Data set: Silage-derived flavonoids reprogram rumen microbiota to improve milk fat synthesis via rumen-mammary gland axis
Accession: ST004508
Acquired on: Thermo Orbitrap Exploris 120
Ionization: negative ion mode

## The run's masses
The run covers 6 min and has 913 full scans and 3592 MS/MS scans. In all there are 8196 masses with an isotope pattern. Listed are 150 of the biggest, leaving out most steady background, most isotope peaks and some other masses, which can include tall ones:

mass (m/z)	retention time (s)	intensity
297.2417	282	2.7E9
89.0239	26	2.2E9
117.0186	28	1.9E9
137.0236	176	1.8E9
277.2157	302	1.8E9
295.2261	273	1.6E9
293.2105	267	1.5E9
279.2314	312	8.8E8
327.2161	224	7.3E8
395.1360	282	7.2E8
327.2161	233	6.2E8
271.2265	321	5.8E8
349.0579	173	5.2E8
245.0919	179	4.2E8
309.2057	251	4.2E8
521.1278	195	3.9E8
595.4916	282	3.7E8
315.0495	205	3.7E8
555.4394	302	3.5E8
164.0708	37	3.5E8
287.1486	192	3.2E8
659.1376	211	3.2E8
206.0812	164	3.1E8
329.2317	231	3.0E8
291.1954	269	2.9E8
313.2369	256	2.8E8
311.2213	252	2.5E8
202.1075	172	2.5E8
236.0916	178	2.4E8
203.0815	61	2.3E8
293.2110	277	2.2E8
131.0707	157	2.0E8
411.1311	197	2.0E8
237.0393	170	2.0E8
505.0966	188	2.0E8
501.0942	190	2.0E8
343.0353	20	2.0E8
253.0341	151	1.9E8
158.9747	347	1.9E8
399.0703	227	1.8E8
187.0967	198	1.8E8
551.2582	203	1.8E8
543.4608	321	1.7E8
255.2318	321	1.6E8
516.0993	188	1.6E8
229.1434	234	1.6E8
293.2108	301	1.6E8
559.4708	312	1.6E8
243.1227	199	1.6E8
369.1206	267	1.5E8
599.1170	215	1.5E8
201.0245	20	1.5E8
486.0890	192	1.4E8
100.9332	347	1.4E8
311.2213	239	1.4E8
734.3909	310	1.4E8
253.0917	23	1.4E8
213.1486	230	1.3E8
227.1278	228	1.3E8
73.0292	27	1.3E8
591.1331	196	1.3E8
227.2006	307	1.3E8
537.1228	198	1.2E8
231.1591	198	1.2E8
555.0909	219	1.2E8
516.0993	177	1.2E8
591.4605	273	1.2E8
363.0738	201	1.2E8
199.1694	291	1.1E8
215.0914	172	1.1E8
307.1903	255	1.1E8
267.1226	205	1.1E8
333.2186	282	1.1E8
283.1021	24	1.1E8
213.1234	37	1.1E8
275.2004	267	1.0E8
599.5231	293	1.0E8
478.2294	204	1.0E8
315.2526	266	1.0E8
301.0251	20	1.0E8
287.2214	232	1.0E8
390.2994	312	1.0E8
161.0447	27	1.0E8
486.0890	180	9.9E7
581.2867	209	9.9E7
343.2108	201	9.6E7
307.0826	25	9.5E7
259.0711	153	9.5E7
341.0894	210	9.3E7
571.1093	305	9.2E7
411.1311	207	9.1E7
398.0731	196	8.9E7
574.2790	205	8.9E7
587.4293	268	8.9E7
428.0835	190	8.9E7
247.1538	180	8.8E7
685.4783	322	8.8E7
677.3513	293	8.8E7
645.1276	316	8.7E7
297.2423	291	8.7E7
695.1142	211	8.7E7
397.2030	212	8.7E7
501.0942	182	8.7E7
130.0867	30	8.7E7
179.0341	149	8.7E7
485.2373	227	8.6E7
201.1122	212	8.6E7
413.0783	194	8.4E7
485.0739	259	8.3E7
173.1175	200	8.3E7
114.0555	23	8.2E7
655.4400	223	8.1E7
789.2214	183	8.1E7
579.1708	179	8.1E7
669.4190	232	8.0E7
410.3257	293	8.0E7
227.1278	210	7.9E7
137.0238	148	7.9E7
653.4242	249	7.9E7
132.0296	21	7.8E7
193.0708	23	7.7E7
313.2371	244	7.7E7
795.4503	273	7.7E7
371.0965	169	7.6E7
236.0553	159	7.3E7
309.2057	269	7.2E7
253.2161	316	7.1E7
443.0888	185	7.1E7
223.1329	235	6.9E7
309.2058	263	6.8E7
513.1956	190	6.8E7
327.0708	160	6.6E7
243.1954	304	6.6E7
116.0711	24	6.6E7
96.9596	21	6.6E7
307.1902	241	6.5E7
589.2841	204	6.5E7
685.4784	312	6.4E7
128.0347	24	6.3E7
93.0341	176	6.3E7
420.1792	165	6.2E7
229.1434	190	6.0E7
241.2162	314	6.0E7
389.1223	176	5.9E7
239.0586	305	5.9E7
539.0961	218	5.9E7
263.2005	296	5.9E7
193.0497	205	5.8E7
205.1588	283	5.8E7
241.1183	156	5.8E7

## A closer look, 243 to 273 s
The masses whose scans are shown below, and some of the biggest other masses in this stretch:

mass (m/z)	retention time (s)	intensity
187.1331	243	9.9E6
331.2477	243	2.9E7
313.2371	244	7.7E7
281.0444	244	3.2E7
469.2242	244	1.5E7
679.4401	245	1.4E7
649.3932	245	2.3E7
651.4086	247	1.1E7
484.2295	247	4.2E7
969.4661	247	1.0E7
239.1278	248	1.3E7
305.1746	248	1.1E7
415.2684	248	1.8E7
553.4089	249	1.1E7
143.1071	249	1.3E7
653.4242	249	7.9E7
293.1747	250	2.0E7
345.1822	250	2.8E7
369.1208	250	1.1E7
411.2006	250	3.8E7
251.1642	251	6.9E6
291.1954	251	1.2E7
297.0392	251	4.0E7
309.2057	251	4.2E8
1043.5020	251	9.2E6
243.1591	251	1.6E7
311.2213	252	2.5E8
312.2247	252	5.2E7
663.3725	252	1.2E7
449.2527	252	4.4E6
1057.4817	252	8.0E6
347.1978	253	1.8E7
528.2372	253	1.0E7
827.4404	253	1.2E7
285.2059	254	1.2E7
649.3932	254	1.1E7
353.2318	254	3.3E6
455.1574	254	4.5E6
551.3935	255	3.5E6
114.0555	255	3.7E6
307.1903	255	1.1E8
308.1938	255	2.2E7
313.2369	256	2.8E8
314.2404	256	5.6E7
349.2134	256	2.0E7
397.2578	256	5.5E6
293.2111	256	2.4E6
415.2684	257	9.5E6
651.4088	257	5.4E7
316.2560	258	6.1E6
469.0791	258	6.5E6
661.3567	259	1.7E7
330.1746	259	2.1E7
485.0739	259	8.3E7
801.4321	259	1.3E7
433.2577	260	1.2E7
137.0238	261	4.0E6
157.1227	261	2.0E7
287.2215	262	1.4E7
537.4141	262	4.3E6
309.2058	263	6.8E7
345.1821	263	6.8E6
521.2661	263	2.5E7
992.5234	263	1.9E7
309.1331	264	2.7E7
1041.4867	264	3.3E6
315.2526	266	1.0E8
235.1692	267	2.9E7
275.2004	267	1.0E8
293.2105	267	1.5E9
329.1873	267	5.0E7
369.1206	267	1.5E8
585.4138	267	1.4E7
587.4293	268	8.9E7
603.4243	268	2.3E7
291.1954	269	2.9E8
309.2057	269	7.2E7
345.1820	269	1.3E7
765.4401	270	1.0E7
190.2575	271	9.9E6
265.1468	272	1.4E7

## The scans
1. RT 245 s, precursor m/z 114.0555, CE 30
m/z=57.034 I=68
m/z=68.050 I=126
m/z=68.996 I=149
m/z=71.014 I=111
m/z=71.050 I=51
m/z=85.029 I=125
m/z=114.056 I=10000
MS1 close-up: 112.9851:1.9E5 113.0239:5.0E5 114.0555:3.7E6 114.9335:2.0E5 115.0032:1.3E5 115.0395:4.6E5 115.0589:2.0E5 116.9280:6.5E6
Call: The ion is C5H8NO2-. Estimated probability 1.00.
Assigned peaks: 114.056 C5H8NO2- precursor; 85.029 C4H5O2- loss of CH3N; 71.050 C4H7O- loss of HNCO; 71.014 C3H3O2- loss of C2H5N; 68.050 C4H6N- loss of CH2O2; 57.034 C3H5O- loss of C2H3NO

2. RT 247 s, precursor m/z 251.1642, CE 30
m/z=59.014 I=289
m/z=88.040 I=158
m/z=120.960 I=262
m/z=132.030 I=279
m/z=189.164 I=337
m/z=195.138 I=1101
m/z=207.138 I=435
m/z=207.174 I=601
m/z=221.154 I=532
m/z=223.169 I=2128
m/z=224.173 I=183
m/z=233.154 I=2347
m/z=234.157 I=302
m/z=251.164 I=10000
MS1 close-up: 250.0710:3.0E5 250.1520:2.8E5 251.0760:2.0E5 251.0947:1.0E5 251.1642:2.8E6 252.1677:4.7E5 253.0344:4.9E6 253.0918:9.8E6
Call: The ion is C15H23O3-. Estimated probability 1.00.
Assigned peaks: 251.164 C15H23O3- precursor; 233.154 C15H21O2- loss of H2O; 223.169 C14H23O2- loss of CO; 221.154 C14H21O2- loss of CH2O; 207.174 C14H23O- loss of CO2; 207.138 C13H19O2- loss of C2H4O; 195.138 C12H19O2- loss of C3H4O; 189.164 C14H21- loss of CH2O3; 59.014 C2H3O2-

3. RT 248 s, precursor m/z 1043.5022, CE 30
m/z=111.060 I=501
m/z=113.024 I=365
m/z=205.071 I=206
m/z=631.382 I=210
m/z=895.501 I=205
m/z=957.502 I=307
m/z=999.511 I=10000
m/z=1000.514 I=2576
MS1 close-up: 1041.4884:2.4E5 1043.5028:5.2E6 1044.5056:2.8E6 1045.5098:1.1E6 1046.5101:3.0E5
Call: Ion C51H79O22-, likely [M-H]- of C51H80O22; structure open. Estimated probability 0.99.
Assigned peaks: 999.511 C50H79O20- loss of CO2

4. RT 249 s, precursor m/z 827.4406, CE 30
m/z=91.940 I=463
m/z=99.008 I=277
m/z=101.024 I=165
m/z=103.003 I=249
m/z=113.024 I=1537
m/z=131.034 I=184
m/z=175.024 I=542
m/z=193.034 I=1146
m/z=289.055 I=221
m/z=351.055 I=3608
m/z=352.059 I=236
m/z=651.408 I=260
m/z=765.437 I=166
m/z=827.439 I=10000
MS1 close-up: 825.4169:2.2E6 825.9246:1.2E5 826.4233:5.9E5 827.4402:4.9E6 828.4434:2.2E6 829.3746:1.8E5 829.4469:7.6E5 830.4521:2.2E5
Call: Ion C42H67O16-, likely [M-H]- of C42H68O16; structure open. Estimated probability 0.92.
Assigned peaks: 827.439 C42H67O16- precursor; 651.408 C36H59O10-; 351.055 C12H15O12-; 289.055 C11H13O9-; 193.034 C6H9O7-; 175.024 C6H7O6-; 131.034 C5H7O4-; 113.024 C5H5O3-; 103.003 C3H3O4-; 101.024 C4H5O3-; 99.008 C4H3O3-

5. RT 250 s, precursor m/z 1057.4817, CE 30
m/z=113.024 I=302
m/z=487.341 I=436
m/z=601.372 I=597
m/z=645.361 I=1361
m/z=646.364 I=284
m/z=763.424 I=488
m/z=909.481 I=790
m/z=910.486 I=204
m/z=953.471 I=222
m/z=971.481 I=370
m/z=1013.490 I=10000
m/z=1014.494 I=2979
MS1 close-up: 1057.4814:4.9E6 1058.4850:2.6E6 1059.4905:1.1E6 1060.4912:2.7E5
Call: The ion is C51H77O23-. Estimated probability 0.98.
Assigned peaks: 1013.490 C50H77O21- loss of CO2; 909.481 C47H73O17-; 763.424 C41H63O13-; 645.361 C36H53O10-; 601.372 C35H53O8-; 487.341 C30H47O5-

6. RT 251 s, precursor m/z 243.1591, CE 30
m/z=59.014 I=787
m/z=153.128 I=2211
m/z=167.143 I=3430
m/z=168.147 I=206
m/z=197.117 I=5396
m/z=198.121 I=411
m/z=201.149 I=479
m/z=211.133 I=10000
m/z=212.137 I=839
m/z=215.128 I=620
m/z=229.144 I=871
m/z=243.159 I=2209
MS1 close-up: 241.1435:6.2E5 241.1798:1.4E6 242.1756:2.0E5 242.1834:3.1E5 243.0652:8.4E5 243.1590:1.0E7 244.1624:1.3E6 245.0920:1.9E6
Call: The ion is C13H23O4-. Estimated probability 1.00.
Assigned peaks: 243.159 C13H23O4- precursor; 229.144 C12H21O4- loss of CH2; 215.128 C11H19O4- loss of C2H4; 211.133 C12H19O3- loss of CH4O; 201.149 C11H21O3- loss of C2H2O; 197.117 C11H17O3- loss of C2H6O; 167.143 C11H19O- loss of C2H4O3; 153.128 C10H17O- loss of C3H6O3; 59.014 C2H3O2-

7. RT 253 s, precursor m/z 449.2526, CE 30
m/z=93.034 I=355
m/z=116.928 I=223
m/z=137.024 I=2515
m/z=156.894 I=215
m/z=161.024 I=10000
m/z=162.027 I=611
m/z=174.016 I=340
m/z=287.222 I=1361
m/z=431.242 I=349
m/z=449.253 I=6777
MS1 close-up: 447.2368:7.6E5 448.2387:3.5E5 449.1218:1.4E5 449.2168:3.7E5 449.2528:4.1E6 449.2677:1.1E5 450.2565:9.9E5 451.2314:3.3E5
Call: Ion C25H37O7-, likely [M-H]- of C25H38O7; structure open. Estimated probability 0.97.
Assigned peaks: 449.253 C25H37O7- precursor; 287.222 C16H31O4-; 161.024 C9H5O3-; 137.024 C7H5O3-

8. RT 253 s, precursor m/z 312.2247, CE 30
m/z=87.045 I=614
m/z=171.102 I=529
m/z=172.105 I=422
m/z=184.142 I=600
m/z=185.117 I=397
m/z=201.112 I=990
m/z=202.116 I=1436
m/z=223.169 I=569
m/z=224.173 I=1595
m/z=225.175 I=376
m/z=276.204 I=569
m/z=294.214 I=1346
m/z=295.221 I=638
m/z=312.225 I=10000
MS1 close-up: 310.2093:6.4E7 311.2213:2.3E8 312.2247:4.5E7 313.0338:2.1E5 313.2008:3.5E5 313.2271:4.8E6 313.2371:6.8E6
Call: The ion is C18H31O4-. What was isolated is the M+1 isotope of that ion.

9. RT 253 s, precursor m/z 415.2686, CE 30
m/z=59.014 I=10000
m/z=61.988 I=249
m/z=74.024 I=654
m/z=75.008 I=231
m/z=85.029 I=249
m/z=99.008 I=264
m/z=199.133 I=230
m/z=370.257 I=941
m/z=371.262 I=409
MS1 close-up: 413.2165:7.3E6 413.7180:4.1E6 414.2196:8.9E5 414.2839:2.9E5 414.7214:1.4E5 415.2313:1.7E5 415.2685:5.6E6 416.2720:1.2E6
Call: Small ions: 59.014 C2H3O2-. Tentative formulas, best first: C22H39O7- 0.72.

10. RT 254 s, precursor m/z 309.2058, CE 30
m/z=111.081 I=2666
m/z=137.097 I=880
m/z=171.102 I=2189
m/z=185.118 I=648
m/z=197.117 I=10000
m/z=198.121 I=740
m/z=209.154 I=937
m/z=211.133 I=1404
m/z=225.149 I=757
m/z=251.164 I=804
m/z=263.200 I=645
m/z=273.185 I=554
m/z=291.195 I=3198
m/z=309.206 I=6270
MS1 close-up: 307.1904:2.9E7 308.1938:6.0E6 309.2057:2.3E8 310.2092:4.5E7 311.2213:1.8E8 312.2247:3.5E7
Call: The ion is C18H29O4-. Estimated probability 1.00.
Assigned peaks: 309.206 C18H29O4- precursor; 291.195 C18H27O3- loss of H2O; 273.185 C18H25O2- loss of 2 H2O; 263.200 C17H27O2- loss of CH2O2; 251.164 C15H23O3- loss of C3H6O; 225.149 C13H21O3- loss of C5H8O; 211.133 C12H19O3- loss of C6H10O; 209.154 C13H21O2-; 197.117 C11H17O3-; 185.118 C10H17O3-; 171.102 C9H15O3-; 137.097 C9H13O-; 111.081 C7H11O-

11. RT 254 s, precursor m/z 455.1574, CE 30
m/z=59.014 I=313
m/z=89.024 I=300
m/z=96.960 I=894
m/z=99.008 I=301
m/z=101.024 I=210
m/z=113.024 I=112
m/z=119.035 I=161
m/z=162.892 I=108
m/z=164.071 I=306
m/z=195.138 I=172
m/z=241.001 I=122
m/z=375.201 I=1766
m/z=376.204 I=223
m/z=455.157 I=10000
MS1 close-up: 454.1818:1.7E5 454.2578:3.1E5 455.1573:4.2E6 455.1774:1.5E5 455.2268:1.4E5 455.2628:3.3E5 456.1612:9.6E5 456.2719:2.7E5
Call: Ion C18H31O11S-, likely [M-H]- of C18H32O11S; structure open. Estimated probability 0.99.
Assigned peaks: 455.157 C18H31O11S- precursor; 375.201 C18H31O8- loss of SO3; 241.001 C6H9O8S-; 195.138 C12H19O2-; 119.035 C4H7O4-; 113.024 C5H5O3-; 101.024 C4H5O3-; 99.008 C4H3O3-; 96.960 HO4S-; 89.024 C3H5O3-; 59.014 C2H3O2-

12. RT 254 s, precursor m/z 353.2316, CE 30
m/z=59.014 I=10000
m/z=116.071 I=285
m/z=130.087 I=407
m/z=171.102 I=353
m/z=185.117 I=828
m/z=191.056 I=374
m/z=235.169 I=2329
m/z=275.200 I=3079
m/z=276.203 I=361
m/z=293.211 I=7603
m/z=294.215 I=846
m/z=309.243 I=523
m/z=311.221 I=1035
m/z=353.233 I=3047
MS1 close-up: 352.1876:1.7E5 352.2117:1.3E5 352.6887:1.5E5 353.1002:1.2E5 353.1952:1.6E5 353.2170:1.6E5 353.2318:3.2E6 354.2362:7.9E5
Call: Level 3: related to the [M-H]- ion of 5-(4-acetyloxy-3-hydroxy-2,5,5,8a-tetramethyl-3,4,4a,6,7,8-hexahydronaphthalen-1-yl)-3-methylpentanoic acid, CC(=O)OC1C(O)C(C)=C(CCC(C)CC(=O)O)C2(C)CCCC(C)(C)C12, with -C2H2 (-26.0157 Da). (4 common, 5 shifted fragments) So [M-H]- of C20H34O5. Treat the relationship as a lead only.
Assigned peaks: 353.233 C20H33O5- precursor; 311.221 C18H31O4- loss of C2H2O; 309.243 C19H33O3- loss of CO2; 293.211 C18H29O3- loss of C2H4O2; 275.200 C18H27O2- loss of C2H6O3; 59.014 C2H3O2-

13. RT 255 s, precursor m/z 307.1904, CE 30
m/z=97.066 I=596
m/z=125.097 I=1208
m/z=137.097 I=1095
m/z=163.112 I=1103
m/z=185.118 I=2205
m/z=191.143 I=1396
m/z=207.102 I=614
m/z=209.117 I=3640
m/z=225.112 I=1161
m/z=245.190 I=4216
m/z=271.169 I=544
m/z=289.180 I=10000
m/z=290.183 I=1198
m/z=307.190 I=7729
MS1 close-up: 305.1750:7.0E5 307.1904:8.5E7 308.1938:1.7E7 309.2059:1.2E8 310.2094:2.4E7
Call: The ion is C18H27O4-. Estimated probability 1.00.
Assigned peaks: 307.190 C18H27O4- precursor; 289.180 C18H25O3- loss of H2O; 271.169 C18H23O2- loss of 2 H2O; 245.190 C17H25O- loss of CH2O3; 225.112 C12H17O4- loss of C6H10; 209.117 C12H17O3- loss of C6H10O; 207.102 C12H15O3-; 191.143 C13H19O-; 185.118 C10H17O3-; 163.112 C11H15O-; 137.097 C9H13O-; 125.097 C8H13O-; 97.066 C6H9O-

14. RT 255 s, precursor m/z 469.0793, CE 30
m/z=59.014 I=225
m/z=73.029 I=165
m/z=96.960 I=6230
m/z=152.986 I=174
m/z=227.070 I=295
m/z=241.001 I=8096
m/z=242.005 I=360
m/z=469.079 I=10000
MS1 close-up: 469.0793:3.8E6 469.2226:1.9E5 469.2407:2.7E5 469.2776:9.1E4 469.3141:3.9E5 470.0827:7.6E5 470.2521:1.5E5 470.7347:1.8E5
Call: Ion C20H21O11S-, likely [M-H]- of C20H22O11S; structure open. Estimated probability 0.97.
Assigned peaks: 469.079 C20H21O11S- precursor; 241.001 C6H9O8S-; 96.960 HO4S-

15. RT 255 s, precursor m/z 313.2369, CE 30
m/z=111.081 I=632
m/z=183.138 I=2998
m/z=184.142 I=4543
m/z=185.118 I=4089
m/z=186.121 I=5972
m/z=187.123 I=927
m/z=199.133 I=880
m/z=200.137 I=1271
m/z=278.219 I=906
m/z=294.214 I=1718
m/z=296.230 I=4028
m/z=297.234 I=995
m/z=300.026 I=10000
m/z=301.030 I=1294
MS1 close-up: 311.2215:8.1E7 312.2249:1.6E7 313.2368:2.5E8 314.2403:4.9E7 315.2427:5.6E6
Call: The ion is C18H33O4-. Some main peaks are unassigned, so the spectrum may be mixed.

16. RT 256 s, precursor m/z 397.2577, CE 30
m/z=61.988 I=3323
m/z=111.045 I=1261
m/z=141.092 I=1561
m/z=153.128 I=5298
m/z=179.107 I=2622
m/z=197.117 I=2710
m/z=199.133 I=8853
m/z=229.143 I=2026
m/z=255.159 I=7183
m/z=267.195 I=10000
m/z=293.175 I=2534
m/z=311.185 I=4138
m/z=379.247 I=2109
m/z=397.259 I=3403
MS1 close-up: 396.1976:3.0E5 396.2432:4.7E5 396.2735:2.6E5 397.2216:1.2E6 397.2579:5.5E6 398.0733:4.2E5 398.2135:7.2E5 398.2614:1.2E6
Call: The ion is C22H37O6-. Estimated probability 0.99.
Assigned peaks: 397.259 C22H37O6- precursor; 379.247 C22H35O5- loss of H2O; 311.185 C17H27O5- loss of C5H10O; 293.175 C17H25O4-; 267.195 C16H27O3-; 255.159 C14H23O4-; 229.143 C12H21O4-; 199.133 C11H19O3-; 197.117 C11H17O3-; 179.107 C11H15O2-; 153.128 C10H17O-; 141.092 C8H13O2-; 111.045 C6H7O2-

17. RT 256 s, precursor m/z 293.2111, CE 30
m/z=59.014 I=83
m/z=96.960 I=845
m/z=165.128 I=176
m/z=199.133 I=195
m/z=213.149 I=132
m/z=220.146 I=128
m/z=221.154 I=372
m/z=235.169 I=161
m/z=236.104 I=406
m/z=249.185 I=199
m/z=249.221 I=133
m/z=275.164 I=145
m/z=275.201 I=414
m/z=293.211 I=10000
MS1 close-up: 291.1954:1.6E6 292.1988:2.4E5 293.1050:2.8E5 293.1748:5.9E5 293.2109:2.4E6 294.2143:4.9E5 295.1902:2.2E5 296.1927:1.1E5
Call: The ion is C18H29O3-. Estimated probability 0.98.
Assigned peaks: 293.211 C18H29O3- precursor; 275.201 C18H27O2- loss of H2O; 249.221 C17H29O- loss of CO2; 249.185 C16H25O2- loss of C2H4O; 235.169 C15H23O2- loss of C3H6O; 221.154 C14H21O2- loss of C4H8O; 220.146 C14H20O2-•; 213.149 C12H21O3- loss of C6H8; 199.133 C11H19O3- loss of C7H10; 165.128 C11H17O-; 59.014 C2H3O2-

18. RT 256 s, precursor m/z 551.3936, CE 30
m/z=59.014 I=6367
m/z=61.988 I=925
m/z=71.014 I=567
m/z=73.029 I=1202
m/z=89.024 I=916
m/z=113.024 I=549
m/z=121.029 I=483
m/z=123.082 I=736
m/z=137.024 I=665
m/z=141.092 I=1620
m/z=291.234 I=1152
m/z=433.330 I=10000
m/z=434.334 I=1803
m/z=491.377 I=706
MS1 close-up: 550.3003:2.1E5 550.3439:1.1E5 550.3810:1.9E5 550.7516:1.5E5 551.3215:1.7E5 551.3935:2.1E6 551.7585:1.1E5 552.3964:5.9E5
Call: Small ions: 141.092 C8H13O2-, 113.024 C5H5O3-, 89.024 C3H5O3-, 73.029 C3H5O2-, 71.014 C3H3O2-, 59.014 C2H3O2-.

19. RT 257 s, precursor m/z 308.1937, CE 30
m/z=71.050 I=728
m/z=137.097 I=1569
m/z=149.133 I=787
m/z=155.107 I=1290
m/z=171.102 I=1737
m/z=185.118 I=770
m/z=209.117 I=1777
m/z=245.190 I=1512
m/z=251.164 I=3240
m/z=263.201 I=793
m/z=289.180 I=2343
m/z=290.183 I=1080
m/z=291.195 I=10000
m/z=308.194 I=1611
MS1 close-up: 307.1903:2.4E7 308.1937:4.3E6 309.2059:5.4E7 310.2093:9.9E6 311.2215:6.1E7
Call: Ion C18H27O4-, likely [M-H]- of C18H28O4; structure open. What was isolated is the M+1 isotope of that ion. Estimated probability 0.85.

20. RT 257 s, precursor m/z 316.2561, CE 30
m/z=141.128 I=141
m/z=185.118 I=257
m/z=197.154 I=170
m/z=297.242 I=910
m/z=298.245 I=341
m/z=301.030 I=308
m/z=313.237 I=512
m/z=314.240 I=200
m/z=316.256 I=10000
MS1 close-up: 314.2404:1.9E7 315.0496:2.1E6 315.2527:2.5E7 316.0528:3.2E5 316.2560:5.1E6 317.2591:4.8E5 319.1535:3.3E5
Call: The ion is C18H35O4-. What was isolated is the M+1 isotope of that ion. Estimated probability 0.96.

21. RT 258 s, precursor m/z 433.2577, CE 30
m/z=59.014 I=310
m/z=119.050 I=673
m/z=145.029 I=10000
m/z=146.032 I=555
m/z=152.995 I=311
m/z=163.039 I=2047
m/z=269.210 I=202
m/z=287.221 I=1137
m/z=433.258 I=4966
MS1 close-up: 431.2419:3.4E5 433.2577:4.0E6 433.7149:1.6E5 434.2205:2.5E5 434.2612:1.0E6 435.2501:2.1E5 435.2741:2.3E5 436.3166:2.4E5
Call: Ion C25H37O6-, likely [M-H]- of C25H38O6; structure open. Estimated probability 0.98.
Assigned peaks: 433.258 C25H37O6- precursor; 287.221 C16H31O4-; 163.039 C9H7O3-; 145.029 C9H5O2-; 119.050 C8H7O-
Ranked candidates for C25H38O6 [M-H]-: 0.04 O=C(O)CCCCCCCC(O)CCCCCCCOC(=O)C=Cc1ccc(O)cc1 (in silico); 0.04 O=C(O)CCCCCCCCC(O)CCCCCCOC(=O)C=Cc1ccc(O)cc1 (in silico); 0.03 O=C(O)CCCCCCCCC(CCCCCCO)OC(=O)C=Cc1ccc(O)cc1 (in silico); 0.89 something else

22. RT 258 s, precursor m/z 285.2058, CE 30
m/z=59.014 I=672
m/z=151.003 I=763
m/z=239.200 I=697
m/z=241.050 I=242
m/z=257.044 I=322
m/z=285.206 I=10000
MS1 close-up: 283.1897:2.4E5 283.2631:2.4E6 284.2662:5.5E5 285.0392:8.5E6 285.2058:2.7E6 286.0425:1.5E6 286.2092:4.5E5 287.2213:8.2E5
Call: The ion is C16H29O4-. Estimated probability 0.99. The spectrum may be mixed.
Assigned peaks: 285.206 C16H29O4- precursor; 239.200 C15H27O2- loss of CH2O2; 59.014 C2H3O2-

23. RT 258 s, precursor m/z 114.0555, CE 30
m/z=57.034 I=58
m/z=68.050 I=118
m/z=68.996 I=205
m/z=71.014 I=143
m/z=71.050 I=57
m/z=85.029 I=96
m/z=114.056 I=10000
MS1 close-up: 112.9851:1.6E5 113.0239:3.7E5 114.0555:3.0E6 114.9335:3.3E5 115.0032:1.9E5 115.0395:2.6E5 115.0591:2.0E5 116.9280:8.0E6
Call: The ion is C5H8NO2-. Estimated probability 1.00.
Assigned peaks: 114.056 C5H8NO2- precursor; 85.029 C4H5O2- loss of CH3N; 71.050 C4H7O- loss of HNCO; 71.014 C3H3O2- loss of C2H5N; 68.050 C4H6N- loss of CH2O2; 57.034 C3H5O- loss of C2H3NO

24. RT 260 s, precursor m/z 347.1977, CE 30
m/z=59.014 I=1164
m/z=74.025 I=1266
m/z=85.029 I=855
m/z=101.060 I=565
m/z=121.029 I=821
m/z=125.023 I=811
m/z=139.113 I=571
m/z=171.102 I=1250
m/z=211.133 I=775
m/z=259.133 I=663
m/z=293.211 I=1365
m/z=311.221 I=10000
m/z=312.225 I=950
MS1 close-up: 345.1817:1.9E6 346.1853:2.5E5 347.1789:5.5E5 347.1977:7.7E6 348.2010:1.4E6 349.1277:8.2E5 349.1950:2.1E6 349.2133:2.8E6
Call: Ion C18H32ClO4-, likely [M+Cl]- of C18H32O4; structure open. Estimated probability 0.71.
Assigned peaks: 311.221 C18H31O4- loss of HCl; 293.211 C18H29O3-; 211.133 C12H19O3-; 171.102 C9H15O3-; 139.113 C9H15O-; 125.023 C6H5O3-; 121.029 C7H5O2-; 101.060 C5H9O2-; 85.029 C4H5O2-; 59.014 C2H3O2-

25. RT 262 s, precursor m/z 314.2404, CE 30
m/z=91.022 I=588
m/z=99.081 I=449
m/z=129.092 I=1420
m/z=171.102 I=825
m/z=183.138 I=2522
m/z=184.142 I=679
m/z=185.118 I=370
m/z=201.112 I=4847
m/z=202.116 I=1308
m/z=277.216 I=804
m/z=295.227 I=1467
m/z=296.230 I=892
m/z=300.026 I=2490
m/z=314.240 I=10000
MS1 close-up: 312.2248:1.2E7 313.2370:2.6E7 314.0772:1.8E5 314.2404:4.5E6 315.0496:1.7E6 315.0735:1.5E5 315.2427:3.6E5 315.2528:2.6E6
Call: The ion is C18H33O4-. What was isolated is the M+1 isotope of that ion. Estimated probability 0.98.

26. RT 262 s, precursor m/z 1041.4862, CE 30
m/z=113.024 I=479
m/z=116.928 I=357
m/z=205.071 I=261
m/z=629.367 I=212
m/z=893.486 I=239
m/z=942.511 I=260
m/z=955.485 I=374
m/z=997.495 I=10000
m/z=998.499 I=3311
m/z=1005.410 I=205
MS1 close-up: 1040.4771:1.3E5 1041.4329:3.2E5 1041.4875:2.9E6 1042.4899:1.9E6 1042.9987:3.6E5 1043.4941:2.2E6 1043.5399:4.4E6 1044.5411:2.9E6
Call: Ion C51H77O22-, likely [M-H]- of C51H78O22; structure open. Estimated probability 0.99.
Assigned peaks: 997.495 C50H77O20- loss of CO2; 113.024 C5H5O3-

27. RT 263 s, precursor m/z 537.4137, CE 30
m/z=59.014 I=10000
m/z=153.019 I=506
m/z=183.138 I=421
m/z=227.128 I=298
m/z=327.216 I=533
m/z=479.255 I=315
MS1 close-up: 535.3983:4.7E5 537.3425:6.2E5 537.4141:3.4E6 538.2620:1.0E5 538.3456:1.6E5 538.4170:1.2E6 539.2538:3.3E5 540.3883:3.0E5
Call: The ion is best explained as C32H57O6-.
Assigned peaks: 327.216 C18H31O5-; 183.138 C11H19O2-; 153.019 C7H5O4-; 59.014 C2H3O2-

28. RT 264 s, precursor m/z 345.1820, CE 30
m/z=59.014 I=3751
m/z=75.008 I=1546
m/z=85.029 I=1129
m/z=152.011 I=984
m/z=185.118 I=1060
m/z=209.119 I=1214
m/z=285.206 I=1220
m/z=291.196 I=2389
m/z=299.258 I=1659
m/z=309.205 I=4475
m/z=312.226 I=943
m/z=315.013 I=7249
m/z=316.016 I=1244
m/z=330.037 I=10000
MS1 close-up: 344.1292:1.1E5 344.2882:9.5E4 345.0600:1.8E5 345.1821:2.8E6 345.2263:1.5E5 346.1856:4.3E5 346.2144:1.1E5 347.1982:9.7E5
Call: The ion is C18H30ClO4-. Another ion of the same compound would help confirm this.

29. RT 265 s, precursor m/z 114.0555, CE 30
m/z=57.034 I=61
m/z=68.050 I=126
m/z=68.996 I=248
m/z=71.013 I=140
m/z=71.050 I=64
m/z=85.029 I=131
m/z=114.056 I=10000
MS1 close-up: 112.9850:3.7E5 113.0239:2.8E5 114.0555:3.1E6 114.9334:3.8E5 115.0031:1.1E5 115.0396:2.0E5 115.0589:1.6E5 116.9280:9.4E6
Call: The ion is C5H8NO2-. Estimated probability 1.00.
Assigned peaks: 114.056 C5H8NO2- precursor; 85.029 C4H5O2- loss of CH3N; 71.050 C4H7O- loss of HNCO; 71.013 C3H3O2- loss of C2H5N; 68.050 C4H6N- loss of CH2O2; 57.034 C3H5O- loss of C2H3NO

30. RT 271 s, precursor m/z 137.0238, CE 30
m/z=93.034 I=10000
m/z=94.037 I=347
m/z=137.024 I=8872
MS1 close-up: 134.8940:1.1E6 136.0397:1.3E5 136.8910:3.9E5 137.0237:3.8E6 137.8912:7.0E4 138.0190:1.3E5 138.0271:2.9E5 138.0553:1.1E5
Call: Ion C7H5O3-, likely [M-H]- of C7H6O3; structure open. Estimated probability 0.99.
Assigned peaks: 137.024 C7H5O3- precursor; 93.034 C6H5O- loss of CO2
Ranked candidates for C7H6O3 [M-H]-: 0.24 4-Hydroxybenzoic acid, O=C(O)c1ccc(O)cc1; 0.15 Salicylic acid, O=C(O)c1ccccc1O; 0.03 3-oxocyclohexa-1,4-diene-1-carboxylic acid, O=C1C=CCC(C(=O)O)=C1; 0.58 something else

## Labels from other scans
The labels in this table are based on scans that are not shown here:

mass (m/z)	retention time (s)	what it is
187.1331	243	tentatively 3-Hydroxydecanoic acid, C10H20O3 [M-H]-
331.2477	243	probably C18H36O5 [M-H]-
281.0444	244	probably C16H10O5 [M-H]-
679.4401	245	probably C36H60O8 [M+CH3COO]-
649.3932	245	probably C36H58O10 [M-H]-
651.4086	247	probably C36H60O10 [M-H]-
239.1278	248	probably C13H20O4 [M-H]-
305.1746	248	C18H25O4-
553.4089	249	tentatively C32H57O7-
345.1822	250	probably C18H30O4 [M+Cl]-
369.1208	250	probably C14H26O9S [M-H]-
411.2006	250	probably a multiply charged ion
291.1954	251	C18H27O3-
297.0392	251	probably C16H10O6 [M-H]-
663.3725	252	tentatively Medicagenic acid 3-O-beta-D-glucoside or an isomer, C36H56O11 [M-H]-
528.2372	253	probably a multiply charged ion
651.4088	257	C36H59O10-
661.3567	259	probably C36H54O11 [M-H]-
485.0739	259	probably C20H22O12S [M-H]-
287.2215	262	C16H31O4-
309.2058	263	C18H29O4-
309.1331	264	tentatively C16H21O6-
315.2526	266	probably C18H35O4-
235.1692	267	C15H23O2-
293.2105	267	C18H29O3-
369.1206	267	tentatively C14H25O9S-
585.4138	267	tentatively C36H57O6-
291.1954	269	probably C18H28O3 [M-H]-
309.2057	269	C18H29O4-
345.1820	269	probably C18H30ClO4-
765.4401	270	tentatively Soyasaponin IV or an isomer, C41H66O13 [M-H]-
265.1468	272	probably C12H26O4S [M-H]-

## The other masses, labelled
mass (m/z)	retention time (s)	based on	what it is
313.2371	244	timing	probably [M-H-H2O]- of the molecule that gives 331.2477 (C18H36O5)
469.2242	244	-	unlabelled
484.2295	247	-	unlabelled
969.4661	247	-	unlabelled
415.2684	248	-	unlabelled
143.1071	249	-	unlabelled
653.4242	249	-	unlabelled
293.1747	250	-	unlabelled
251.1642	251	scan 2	C15H23O3-
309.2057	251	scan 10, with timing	probably [M-H]- of the molecule that gives 345.1822 (C18H30O4)
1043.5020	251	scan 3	probably C51H80O22 [M-H]-
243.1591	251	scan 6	C13H23O4-
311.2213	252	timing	probably [M-H]- of the molecule that gives 347.1978 (C18H32O4)
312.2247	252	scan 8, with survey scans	probably an isotope peak of 311.2213
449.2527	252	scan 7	probably C25H38O7 [M-H]-
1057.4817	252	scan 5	C51H77O23-
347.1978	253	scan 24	probably C18H32O4 [M+Cl]-
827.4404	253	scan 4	probably C42H68O16 [M-H]-
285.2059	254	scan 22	C16H29O4- (the spectrum may be mixed)
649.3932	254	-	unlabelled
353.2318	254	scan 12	probably C20H34O5 [M-H]-
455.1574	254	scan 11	probably C18H32O11S [M-H]-
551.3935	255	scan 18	unlabelled
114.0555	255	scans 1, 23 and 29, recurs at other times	C5H8NO2- (perhaps background, or a peak's tail)
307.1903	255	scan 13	C18H27O4-
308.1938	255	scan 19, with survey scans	probably an isotope peak of 307.1903
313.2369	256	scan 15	probably C18H33O4- (the spectrum may be mixed)
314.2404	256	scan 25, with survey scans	probably an isotope peak of 313.2369
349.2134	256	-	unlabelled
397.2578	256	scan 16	C22H37O6-
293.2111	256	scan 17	C18H29O3-
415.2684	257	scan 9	unlabelled
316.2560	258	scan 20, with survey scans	probably an isotope peak of 315.2527
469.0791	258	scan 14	probably C20H22O11S [M-H]-
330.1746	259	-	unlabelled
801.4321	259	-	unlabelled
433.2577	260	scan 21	probably C25H38O6 [M-H]-
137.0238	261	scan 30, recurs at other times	probably C7H6O3 [M-H]- (perhaps background, or a peak's tail)
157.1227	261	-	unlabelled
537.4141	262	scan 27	C32H57O6-
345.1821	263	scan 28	probably C18H30ClO4-
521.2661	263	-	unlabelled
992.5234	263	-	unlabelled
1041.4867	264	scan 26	probably C51H78O22 [M-H]-
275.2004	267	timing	probably [M-H-H2O]- of the molecule that gives 293.2105 (C18H30O3)
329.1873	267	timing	probably [M+Cl]- of the molecule that gives 293.2105 (C18H30O3)
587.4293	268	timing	probably [2M-H]- of the molecule that gives 293.2105 (C18H30O3)
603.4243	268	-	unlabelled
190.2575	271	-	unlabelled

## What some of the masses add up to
- At 243 s, 2 masses probably come from one molecule, C18H36O5: 331.2477 [M-H]- and 313.2371 [M-H-H2O]-.
- At 250 s, 2 masses probably come from one molecule, C18H30O4: 345.1822 [M+Cl]- and 309.2057 [M-H]-.
- At 253 s, 2 masses probably come from one molecule, C18H32O4: 347.1978 [M+Cl]- and 311.2213 [M-H]-.
- At 267 s, 4 masses probably come from one molecule, C18H30O3: 293.2105 [M-H]-, 329.1873 [M+Cl]-, 275.2004 [M-H-H2O]- and 587.4293 [2M-H]-.